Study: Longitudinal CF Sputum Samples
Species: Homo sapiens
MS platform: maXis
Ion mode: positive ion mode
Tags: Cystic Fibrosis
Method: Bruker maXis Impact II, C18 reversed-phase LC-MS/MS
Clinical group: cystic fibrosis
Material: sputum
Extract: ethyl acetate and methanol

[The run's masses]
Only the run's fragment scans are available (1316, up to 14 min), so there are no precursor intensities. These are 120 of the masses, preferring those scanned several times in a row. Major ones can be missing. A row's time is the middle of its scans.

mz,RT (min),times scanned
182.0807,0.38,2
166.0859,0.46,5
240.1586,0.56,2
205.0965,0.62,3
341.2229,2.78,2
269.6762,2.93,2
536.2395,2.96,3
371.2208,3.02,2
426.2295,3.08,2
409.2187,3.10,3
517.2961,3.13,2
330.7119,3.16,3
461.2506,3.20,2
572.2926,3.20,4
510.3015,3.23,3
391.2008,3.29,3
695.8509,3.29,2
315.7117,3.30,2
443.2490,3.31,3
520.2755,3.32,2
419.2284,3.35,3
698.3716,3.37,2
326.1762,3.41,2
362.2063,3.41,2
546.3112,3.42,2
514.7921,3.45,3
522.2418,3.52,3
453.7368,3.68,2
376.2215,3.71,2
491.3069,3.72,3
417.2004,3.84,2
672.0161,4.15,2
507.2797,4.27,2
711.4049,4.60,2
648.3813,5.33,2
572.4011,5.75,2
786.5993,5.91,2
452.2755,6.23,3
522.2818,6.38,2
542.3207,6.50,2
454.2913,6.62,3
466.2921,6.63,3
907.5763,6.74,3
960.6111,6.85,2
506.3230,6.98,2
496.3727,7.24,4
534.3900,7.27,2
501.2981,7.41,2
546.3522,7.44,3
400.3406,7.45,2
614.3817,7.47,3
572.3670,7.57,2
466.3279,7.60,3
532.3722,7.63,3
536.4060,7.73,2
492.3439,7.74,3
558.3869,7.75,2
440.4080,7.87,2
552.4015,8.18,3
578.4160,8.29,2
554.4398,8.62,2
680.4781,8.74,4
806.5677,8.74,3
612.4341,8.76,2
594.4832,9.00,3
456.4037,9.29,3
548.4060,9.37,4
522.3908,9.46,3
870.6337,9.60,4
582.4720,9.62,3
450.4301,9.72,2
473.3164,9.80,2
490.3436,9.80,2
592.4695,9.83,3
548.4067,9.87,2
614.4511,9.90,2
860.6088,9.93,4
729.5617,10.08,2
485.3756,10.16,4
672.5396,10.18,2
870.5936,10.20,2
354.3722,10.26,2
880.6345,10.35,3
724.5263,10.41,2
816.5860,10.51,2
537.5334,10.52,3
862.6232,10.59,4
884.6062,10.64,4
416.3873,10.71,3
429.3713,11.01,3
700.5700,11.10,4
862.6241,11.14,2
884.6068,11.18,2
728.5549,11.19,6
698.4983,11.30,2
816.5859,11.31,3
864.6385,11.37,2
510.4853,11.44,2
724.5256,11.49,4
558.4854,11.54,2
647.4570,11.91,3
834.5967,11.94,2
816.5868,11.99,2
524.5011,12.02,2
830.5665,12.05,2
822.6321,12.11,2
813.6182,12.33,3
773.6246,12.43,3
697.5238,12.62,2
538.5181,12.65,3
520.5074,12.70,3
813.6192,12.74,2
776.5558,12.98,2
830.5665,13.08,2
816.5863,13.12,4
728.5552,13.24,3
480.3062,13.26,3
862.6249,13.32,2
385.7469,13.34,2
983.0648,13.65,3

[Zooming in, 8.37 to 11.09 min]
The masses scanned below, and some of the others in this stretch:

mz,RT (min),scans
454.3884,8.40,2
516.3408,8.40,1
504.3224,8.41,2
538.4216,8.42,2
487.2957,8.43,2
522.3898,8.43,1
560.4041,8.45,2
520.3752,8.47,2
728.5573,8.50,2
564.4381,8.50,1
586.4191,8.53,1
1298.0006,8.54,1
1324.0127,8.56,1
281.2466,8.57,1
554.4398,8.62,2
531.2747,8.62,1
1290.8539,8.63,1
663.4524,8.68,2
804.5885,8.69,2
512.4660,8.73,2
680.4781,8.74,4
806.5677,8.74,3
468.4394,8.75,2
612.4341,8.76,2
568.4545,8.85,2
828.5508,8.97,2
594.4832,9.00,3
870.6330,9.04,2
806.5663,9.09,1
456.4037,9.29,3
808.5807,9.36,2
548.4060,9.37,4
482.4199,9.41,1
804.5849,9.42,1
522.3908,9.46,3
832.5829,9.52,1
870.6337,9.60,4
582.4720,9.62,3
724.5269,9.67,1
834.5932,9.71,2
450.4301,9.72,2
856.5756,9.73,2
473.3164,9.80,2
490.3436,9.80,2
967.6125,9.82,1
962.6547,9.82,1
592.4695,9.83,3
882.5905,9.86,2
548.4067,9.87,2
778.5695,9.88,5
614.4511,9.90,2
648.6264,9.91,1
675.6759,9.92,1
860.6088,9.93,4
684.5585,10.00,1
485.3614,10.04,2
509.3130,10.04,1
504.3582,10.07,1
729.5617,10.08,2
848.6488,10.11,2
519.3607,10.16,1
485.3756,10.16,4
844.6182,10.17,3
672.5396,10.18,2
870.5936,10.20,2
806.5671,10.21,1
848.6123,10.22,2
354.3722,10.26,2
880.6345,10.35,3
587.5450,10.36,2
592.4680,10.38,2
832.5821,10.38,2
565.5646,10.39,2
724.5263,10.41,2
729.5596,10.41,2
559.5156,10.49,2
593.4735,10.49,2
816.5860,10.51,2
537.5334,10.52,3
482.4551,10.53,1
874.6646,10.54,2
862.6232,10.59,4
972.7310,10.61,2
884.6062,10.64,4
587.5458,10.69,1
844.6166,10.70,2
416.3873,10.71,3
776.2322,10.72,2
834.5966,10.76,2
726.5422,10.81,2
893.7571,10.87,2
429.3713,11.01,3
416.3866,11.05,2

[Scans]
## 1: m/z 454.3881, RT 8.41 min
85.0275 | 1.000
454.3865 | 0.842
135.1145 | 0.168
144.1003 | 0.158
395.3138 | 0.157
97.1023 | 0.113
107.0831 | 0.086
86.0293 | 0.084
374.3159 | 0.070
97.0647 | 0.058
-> Lipid: CAR 20:1 (C27H51NO4, [M+H]+). The chain is known only by its carbons and double bonds.
Peak formulas, by exact mass: 454.3865 precursor | 395.3138 C24H43O4+ loss of C3H9N | 97.0647 C6H9O+ | 85.0275 C4H5O2+

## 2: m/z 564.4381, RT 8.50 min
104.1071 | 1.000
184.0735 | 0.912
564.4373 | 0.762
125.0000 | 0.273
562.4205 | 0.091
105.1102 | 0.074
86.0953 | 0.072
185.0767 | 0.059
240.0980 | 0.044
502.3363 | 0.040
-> Composition C30H63NO6P+; not identified further. Estimated probability 1.00.
Peak formulas, by exact mass: 564.4373 precursor | 240.0980 C8H19NO5P+ | 125.0000 C2H6O4P+ | 104.1071 C5H14NO+ | 86.0953 C5H12N+

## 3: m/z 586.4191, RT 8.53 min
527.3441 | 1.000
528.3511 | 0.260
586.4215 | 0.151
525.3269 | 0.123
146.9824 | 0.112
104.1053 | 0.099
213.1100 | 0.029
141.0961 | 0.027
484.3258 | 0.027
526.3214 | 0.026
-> Probably LPC O-22:1, C30H62NO6P, as [M+Na]+. Estimated probability 0.75.
Peak formulas, by exact mass: 586.4215 precursor | 527.3441 C27H53NaO6P+ loss of C3H9N

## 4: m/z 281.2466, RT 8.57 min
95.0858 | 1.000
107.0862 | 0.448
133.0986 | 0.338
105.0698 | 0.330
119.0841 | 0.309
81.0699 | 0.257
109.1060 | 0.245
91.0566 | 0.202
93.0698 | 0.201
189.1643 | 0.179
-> Composition C18H33O2+; not identified further. Estimated probability 0.99.
Peak formulas, by exact mass: 105.0698 C8H9+ | 95.0858 C7H11+ loss of C11H22O2 | 93.0698 C7H9+ loss of C11H24O2 | 81.0699 C6H9+

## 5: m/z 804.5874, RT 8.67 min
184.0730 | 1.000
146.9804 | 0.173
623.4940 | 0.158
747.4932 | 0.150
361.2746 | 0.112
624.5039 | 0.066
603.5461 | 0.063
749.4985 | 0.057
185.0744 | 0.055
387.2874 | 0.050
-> Tentative composition C47H83NO7P+. Estimated probability 0.81. Class: Glycerophospholipids. This scan alone may not settle the call.
Peak formulas, by exact mass: 387.2874 C25H39O3+ | 361.2746 C26H35N+•

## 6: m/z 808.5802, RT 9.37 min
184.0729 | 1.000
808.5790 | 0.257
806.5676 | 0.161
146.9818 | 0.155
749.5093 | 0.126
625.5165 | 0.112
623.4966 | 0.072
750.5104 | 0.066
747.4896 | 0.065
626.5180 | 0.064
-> Composition C44H84NNaO8P+; not identified further. Estimated probability 0.95. Class: Glycerophospholipids. This ion alone may not settle the call.
Peak formulas, by exact mass: 808.5790 precursor | 749.5093 C41H75NaO8P+ loss of C3H9N | 146.9818 C2H5NaO4P+

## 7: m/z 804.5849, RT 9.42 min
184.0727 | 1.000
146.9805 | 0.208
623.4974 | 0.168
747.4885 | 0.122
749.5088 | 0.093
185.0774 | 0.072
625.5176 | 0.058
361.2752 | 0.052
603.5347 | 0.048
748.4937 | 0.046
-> C47H83NO7P+; most likely C47H82NO7P as [M+H]+. No structure assigned. Estimated probability 0.88. Class: Glycerophospholipids.
Peak formulas, by exact mass: 623.4974 C34H72O7P+ loss of C13H11N | 603.5347 C39H71O4+

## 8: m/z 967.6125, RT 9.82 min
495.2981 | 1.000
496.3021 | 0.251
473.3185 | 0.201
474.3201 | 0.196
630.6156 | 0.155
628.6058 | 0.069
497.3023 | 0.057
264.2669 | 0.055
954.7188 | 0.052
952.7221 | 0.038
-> C58H90NaO6P2+; most likely C29H45O3P as [2M+Na]+. No structure assigned. Estimated probability 0.79. Class: Benzene and substituted derivatives. This ion alone may not settle the call.

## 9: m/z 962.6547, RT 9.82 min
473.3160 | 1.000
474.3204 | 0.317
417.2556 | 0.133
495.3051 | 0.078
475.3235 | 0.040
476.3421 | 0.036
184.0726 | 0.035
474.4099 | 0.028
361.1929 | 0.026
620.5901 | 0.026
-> Comes out with scan 8, and the two masses fit one molecule, C29H45O3P, as [2M+Na]+ there and [2M+NH4]+ here. That would make the ion C58H94NO6P2+.
Peak formulas, by exact mass: 495.3051 C38H39+

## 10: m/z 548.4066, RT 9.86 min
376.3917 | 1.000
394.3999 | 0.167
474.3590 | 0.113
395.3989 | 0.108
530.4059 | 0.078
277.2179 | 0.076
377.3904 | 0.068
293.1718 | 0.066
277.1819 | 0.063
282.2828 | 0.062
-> Probably LPE O-24:2, C29H58NO6P, as [M+H]+. This scan alone may not settle the call. Estimated probability 0.75.
Peak formulas, by exact mass: 376.3917 C26H50N+ loss of C3H9O6P

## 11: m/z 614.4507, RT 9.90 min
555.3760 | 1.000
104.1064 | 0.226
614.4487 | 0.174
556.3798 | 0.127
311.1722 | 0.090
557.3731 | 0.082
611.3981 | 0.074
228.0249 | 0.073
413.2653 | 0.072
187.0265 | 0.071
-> Probably LPC O-24:1, C32H66NO6P, as [M+Na]+. Estimated probability 0.75.
Peak formulas, by exact mass: 614.4487 precursor | 555.3760 C29H57NaO6P+ loss of C3H9N | 104.1064 C5H14NO+

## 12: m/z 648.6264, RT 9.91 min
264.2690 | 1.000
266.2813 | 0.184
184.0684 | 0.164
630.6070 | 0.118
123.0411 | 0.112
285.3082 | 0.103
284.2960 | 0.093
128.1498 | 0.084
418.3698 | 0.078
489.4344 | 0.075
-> C42H82NO3+; most likely C42H81NO3 as [M+H]+. No structure assigned. Estimated probability 0.95. Class: Sphingolipids.
Peak formulas, by exact mass: 264.2690 C18H34N+

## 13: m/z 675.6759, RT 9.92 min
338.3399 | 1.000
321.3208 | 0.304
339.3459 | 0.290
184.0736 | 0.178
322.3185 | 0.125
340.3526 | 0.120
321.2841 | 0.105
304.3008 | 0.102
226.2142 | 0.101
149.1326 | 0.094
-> Tentative composition C44H87N2O2+. This scan alone may not settle the call. Some main peaks are unassigned, so the spectrum may be mixed.

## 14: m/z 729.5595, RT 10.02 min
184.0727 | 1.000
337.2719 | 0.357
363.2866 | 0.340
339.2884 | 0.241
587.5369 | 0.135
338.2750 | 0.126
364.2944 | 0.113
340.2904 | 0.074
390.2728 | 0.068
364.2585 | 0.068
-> Composition C41H79NO7P+; not identified further. The selected precursor is its M+1 isotope peak. Estimated probability 0.95.

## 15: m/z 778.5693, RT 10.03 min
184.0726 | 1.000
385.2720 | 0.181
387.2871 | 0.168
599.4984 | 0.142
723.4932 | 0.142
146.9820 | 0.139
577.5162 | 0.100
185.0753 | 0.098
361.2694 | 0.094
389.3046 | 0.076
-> C45H81NO7P+; most likely C45H80NO7P as [M+H]+. No structure assigned. Estimated probability 0.74.
Peak formulas, by exact mass: 577.5162 C37H69O4+ | 389.3046 C25H41O3+ | 387.2871 C25H39O3+ | 385.2720 C25H37O3+

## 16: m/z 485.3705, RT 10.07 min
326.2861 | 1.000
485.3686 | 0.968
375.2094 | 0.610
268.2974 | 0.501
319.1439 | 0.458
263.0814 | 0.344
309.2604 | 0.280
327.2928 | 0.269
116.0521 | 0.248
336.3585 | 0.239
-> No annotation.

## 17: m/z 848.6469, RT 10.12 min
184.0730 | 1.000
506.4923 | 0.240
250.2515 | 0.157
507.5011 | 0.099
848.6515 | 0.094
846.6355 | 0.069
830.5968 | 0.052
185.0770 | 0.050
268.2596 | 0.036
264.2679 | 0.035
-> A weak lead: PC O-42:6, C50H90NO7P, [M+H]+. This scan alone may not settle the call. Estimated probability 0.55.
Peak formulas, by exact mass: 848.6515 precursor | 506.4923 C33H64NO2+ | 250.2515 C17H32N+

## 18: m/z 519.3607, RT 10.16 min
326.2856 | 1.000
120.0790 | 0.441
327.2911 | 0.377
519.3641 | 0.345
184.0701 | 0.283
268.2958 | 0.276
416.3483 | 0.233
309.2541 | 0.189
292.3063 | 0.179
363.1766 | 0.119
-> C30H51N2O3S+; most likely C30H50N2O3S as [M+H]+. No structure assigned. Estimated probability 0.87. Class: Carboxylic acids and derivatives. This scan alone may not settle the call.
Chance of each structure for C30H50N2O3S [M+H]+: CCCCCCCCC=CCCCCCCCCNC(CS)C(=O)NC(Cc1ccccc1)C(=O)O (in silico), p=0.17 | none of these, p=0.83
Peak formulas, by exact mass: 519.3641 precursor | 326.2856 C20H40NS+ loss of C10H11NO3 | 309.2541 C18H33N2O2+

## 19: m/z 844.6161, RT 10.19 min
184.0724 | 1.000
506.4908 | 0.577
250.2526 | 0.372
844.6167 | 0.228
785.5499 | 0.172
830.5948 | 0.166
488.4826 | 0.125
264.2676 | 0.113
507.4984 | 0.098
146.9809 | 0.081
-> Tentative composition C48H88NNaO7P+. Estimated probability 0.89. Class: Glycerophospholipids.
Peak formulas, by exact mass: 844.6167 precursor | 488.4826 C33H62NO+ | 264.2676 C18H34N+ | 250.2526 C17H32N+ | 146.9809 C2H5NaO4P+

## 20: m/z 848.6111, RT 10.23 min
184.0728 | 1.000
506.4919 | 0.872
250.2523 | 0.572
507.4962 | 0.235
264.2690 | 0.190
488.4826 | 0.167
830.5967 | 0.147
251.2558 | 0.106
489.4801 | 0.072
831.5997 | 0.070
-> The ion is best explained as C49H87NO8P+.
Peak formulas, by exact mass: 506.4919 C33H64NO2+ | 488.4826 C33H62NO+ | 250.2523 C17H32N+

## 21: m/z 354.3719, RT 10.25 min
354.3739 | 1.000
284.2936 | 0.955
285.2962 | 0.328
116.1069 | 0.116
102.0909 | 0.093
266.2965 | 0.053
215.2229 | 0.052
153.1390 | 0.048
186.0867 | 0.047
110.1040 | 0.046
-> C23H48NO+; most likely C23H47NO as [M+H]+. No structure assigned. Estimated probability 0.92. Class: Fatty Acyls.
Chance of each structure for C23H47NO [M+H]+: amylamine-C18:0, CCCCCCCCCCCCCCCCCC(=O)NCCCCC, p=0.23 | N-(3-methylbutyl)octadecanamide, CCCCCCCCCCCCCCCCCC(=O)NCCC(C)C, p=0.13 | CCCCCCCCCCCCCCCCCC(=O)NCC(C)CC (in silico), p=0.09 | none of these, p=0.55
Peak formulas, by exact mass: 354.3739 precursor | 284.2936 C18H38NO+ loss of C5H10 | 116.1069 C6H14NO+ | 102.0909 C5H12NO+

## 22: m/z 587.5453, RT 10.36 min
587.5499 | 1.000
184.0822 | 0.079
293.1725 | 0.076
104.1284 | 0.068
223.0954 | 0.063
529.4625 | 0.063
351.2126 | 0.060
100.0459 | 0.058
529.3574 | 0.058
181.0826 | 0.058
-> Tentative composition C36H72N2NaO2+. This ion alone may not settle the call.

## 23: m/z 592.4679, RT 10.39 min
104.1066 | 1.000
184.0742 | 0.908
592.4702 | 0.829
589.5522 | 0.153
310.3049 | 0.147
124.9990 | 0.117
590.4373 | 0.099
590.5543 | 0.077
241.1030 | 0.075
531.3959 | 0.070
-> Probably LPC O-24:1, C32H66NO6P, as [M+H]+.

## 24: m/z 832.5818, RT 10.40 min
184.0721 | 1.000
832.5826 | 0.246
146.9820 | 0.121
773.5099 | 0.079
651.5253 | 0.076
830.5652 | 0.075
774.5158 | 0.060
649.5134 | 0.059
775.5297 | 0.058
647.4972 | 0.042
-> A weak lead: PC 40:7, C48H82NO8P, [M+H]+. Estimated probability 0.56.
Peak formulas, by exact mass: 832.5826 precursor | 773.5099 C45H74O8P+ loss of C3H9N | 649.5134 C36H74O7P+ loss of C12H9NO | 647.4972 C36H72O7P+ loss of C12H11NO

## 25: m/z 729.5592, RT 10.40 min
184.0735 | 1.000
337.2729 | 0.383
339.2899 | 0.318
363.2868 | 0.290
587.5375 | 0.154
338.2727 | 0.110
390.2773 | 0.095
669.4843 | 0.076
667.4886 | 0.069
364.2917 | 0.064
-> Composition C41H79NO7P+; not identified further. Estimated probability 0.95. Class: Glycerophospholipids. The selected precursor is its M+1 isotope peak.

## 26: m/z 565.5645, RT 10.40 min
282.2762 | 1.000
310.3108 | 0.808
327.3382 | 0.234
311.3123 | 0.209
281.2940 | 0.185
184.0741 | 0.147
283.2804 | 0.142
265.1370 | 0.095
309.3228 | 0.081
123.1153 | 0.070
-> Tentative composition C36H73N2O2+.

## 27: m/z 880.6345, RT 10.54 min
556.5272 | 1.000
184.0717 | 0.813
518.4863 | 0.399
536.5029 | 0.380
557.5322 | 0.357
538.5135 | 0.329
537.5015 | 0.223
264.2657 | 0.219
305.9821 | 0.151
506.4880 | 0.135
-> Losses from the precursor: C12H20O10 to 556.5272.

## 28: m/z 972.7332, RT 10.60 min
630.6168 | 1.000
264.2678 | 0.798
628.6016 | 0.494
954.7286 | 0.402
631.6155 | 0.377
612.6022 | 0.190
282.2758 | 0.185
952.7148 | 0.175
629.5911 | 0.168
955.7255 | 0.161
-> Probably Hex2Cer 42:2;O2, C54H101NO13, as [M+H]+. Estimated probability 0.80.
Peak formulas, by exact mass: 955.7255 C54H101NO12+• | 630.6168 C42H80NO2+ | 628.6016 C42H78NO2+ | 264.2678 C18H34N+

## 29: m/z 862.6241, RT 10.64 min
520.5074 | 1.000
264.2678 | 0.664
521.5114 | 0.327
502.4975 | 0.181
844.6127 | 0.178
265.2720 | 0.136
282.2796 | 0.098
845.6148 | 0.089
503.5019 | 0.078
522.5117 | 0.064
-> [M+H]+ of Hex2Cer 18:1;O2/16:0, C46H87NO13; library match, given at the level the spectrum supports.
Peak formulas, by exact mass: 844.6127 C46H86NO12+ loss of H2O | 520.5074 C34H66NO2+ | 502.4975 C34H64NO+ | 264.2678 C18H34N+

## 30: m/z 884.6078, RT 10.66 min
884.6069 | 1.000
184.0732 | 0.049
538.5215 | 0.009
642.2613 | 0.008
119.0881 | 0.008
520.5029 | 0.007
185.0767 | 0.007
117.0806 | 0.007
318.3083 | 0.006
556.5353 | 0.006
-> Comes out with scan 29, and together they fit one molecule, C46H87NO13, as [M+H]+ there and [M+Na]+ here. Going by this scan only: Tentative composition C50H88NNaO8P+. This ion alone may not settle the call. Estimated probability 0.77.
Peak formulas, by exact mass: 884.6069 precursor | 520.5029 C32H67NNaO2+

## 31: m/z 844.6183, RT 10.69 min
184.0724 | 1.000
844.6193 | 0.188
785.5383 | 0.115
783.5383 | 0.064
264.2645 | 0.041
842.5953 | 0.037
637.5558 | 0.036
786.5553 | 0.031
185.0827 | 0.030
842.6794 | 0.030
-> Probably PC O-42:8, C50H86NO7P, as [M+H]+. Estimated probability 0.75.

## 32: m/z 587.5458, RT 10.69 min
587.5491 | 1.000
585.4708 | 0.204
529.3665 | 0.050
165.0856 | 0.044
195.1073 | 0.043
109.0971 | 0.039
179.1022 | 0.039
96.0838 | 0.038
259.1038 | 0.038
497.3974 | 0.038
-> Tentative composition C36H72N2NaO2+. This ion alone may not settle the call.

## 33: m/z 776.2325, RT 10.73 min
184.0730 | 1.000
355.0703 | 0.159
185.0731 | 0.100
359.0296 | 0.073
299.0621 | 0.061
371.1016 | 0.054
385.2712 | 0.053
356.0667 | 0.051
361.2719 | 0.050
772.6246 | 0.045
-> Likely siloxane background ion. Estimated probability 0.95.

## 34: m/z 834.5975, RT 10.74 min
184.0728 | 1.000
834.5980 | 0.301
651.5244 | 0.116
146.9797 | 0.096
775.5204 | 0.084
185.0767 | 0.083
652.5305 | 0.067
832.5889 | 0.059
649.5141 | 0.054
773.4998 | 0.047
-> Probably PC 40:6, C48H84NO8P, as [M+H]+. Estimated probability 0.84.
Peak formulas, by exact mass: 834.5980 precursor | 652.5305 C42H70NO4+ loss of C6H15O4P

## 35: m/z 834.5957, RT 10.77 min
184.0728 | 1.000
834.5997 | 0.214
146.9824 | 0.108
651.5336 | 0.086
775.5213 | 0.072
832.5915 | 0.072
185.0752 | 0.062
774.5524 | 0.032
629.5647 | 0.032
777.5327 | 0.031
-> C48H85NO8P+; most likely C48H84NO8P as [M+H]+. No structure assigned. Estimated probability 0.91. Class: Glycerophospholipids.
Peak formulas, by exact mass: 834.5997 precursor | 775.5213 C45H76O8P+ loss of C3H9N | 651.5336 C43H71O4+ loss of C5H14NO4P

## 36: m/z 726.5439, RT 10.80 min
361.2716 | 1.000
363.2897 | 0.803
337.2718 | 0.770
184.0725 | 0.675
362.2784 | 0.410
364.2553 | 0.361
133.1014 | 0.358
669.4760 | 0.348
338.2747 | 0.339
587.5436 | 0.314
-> Tentative composition C41H77NO7P+. Estimated probability 0.79. Class: Glycerophospholipids.
Peak formulas, by exact mass: 363.2897 C23H39O3+ | 361.2716 C23H37O3+ | 337.2718 C21H37O3+ | 133.1014 C10H13+

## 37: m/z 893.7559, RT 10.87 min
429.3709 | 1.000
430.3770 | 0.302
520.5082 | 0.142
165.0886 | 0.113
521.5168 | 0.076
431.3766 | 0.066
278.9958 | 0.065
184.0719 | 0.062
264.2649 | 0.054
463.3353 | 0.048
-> Composition C58H101O6+; not identified further. This scan alone may not settle the call. Estimated probability 0.95.
Peak formulas, by exact mass: 463.3353 C35H43+ | 429.3709 C29H49O2+

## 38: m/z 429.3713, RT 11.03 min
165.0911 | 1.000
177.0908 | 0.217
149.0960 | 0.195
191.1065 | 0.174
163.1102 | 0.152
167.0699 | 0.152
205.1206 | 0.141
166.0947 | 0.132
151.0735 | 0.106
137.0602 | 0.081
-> Composition C29H49O2+; not identified further. This scan alone may not settle the call. Estimated probability 0.93.
Peak formulas, by exact mass: 191.1065 C12H15O2+ | 177.0908 C11H13O2+ | 165.0911 C10H13O2+ | 163.1102 C11H15O+ | 149.0960 C10H13O+ | 137.0602 C8H9O2+

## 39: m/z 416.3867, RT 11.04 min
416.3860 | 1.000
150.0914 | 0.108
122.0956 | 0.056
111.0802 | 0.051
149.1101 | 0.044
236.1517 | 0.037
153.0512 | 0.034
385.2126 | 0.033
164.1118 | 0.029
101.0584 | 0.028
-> Tentative composition C28H50NO+.

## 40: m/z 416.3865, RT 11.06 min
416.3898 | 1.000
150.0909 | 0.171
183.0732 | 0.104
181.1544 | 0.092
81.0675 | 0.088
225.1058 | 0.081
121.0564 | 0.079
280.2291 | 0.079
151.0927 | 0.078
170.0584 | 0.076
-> Tentative composition C28H50NO+. This scan alone may not settle the call.

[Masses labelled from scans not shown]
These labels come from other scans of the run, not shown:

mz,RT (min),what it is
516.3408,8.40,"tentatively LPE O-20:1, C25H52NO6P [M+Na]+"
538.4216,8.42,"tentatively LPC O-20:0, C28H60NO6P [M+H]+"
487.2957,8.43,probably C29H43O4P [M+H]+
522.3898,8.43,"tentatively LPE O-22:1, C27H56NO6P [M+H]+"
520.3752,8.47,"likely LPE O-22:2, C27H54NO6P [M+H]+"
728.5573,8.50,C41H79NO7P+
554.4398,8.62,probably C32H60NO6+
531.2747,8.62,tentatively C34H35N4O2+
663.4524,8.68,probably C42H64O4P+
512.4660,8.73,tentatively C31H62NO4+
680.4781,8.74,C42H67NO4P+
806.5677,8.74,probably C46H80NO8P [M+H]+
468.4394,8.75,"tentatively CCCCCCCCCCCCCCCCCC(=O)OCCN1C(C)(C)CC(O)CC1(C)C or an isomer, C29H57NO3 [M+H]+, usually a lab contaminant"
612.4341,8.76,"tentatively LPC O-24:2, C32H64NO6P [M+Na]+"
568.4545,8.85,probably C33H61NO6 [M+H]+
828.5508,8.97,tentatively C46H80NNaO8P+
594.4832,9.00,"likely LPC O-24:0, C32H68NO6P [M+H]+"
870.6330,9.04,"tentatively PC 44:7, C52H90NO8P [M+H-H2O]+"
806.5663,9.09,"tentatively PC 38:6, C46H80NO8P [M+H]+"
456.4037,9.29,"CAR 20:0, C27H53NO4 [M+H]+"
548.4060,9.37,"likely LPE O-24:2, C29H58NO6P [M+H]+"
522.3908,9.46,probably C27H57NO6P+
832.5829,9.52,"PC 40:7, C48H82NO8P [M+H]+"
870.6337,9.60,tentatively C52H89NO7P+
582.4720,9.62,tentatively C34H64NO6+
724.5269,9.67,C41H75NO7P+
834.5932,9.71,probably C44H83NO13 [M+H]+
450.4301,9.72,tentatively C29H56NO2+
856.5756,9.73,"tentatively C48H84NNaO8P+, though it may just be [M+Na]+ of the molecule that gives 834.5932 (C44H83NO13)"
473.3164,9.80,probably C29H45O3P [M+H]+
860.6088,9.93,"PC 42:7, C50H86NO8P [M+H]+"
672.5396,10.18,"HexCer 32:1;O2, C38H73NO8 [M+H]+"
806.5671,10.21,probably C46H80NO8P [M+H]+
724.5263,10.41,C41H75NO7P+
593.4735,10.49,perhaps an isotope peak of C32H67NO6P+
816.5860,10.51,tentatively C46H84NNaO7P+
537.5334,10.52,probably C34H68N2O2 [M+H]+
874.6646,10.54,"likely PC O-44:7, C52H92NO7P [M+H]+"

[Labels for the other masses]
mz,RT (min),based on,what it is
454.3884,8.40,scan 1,"CAR 20:1, C27H51NO4 [M+H]+"
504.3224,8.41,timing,probably [M+NH4]+ of the molecule that gives 487.2957 (C29H43O4P)
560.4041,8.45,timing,probably [M+Na]+ of the molecule that gives 538.4216 (tentatively LPC O-20:0)
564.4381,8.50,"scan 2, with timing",probably [M+H]+ of the molecule that gives 586.4191 (likely LPC O-22:1)
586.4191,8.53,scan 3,"likely LPC O-22:1, C30H62NO6P [M+Na]+"
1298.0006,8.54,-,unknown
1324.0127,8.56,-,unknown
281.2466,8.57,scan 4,C18H33O2+
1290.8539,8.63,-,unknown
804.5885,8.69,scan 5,tentatively C47H83NO7P+
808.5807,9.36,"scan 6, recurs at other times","probably C44H84NNaO8P+ (perhaps background, or a peak's tail)"
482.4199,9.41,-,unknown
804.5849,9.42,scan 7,probably C47H82NO7P [M+H]+
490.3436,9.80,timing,probably [M+NH4]+ of the molecule that gives 473.3164 (C29H45O3P)
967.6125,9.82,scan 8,probably C29H45O3P [2M+Na]+
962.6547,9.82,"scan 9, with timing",probably [2M+NH4]+ of the molecule that gives 473.3164 (C29H45O3P)
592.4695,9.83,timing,probably [M+H]+ of the molecule that gives 614.4511 (likely LPC O-24:1)
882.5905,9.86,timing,probably [M+Na]+ of the molecule that gives 860.6088 (PC 42:7)
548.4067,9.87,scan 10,"likely LPE O-24:2, C29H58NO6P [M+H]+"
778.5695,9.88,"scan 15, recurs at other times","probably C45H80NO7P [M+H]+ (perhaps background, or a peak's tail)"
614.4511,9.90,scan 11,"likely LPC O-24:1, C32H66NO6P [M+Na]+"
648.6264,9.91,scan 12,probably C42H81NO3 [M+H]+
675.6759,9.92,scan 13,tentatively C44H87N2O2+ (the spectrum may be mixed)
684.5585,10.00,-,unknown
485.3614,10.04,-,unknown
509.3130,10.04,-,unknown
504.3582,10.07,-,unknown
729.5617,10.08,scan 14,perhaps an isotope peak of C41H79NO7P+
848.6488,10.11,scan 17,"tentatively PC O-42:6, C50H90NO7P [M+H]+"
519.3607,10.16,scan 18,probably C30H50N2O3S [M+H]+
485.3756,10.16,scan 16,unknown
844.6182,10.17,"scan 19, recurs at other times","tentatively C48H88NNaO7P+ (perhaps background, or a peak's tail)"
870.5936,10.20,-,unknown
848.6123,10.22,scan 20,C49H87NO8P+
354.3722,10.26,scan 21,probably C23H47NO [M+H]+
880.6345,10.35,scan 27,unknown
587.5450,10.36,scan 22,tentatively C36H72N2NaO2+
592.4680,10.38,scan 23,"likely LPC O-24:1, C32H66NO6P [M+H]+"
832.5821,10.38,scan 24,"tentatively PC 40:7, C48H82NO8P [M+H]+"
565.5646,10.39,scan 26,tentatively C36H73N2O2+
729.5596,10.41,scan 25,perhaps an isotope peak of C41H79NO7P+
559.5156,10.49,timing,probably [M+Na]+ of the molecule that gives 537.5334 (C34H68N2O2)
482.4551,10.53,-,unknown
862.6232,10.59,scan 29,"putatively Hex2Cer 18:1;O2/16:0, C46H87NO13 [M+H]+"
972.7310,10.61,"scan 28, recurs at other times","likely Hex2Cer 42:2;O2, C54H101NO13 [M+H]+ (perhaps background, or a peak's tail)"
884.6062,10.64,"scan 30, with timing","tentatively C50H88NNaO8P+, though it may just be [M+Na]+ of the molecule that gives 862.6232 (putatively Hex2Cer 18:1;O2/16:0)"
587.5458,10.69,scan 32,tentatively C36H72N2NaO2+
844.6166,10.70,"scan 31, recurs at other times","likely PC O-42:8, C50H86NO7P [M+H]+ (perhaps background, or a peak's tail)"
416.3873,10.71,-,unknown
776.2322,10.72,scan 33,probably a siloxane background ion
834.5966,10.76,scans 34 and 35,"likely PC 40:6, C48H84NO8P [M+H]+"
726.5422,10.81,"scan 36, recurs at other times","tentatively C41H77NO7P+ (perhaps background, or a peak's tail)"
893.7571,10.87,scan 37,probably C58H101O6+
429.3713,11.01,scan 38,probably C29H49O2+
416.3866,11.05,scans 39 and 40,tentatively C28H50NO+

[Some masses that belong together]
- At 8.42 min, 2 masses probably come from one molecule, tentatively LPC O-20:0 (C28H60NO6P): 538.4216 [M+H]+ and 560.4041 [M+Na]+.
- At 8.43 min, 2 masses probably come from one molecule, C29H43O4P: 487.2957 [M+H]+ and 504.3224 [M+NH4]+.
- At 8.53 min, 2 masses probably come from one molecule, likely LPC O-22:1 (C30H62NO6P): 586.4191 [M+Na]+ and 564.4381 [M+H]+.
- At 9.80 min, 3 masses probably come from one molecule, C29H45O3P: 473.3164 [M+H]+, 490.3436 [M+NH4]+ and 962.6547 [2M+NH4]+.
- At 9.90 min, 2 masses probably come from one molecule, likely LPC O-24:1 (C32H66NO6P): 614.4511 [M+Na]+ and 592.4695 [M+H]+.
- At 9.93 min, 2 masses probably come from one molecule, PC 42:7 (C50H86NO8P): 860.6088 [M+H]+ and 882.5905 [M+Na]+.
- At 10.52 min, 2 masses probably come from one molecule, C34H68N2O2: 537.5334 [M+H]+ and 559.5156 [M+Na]+.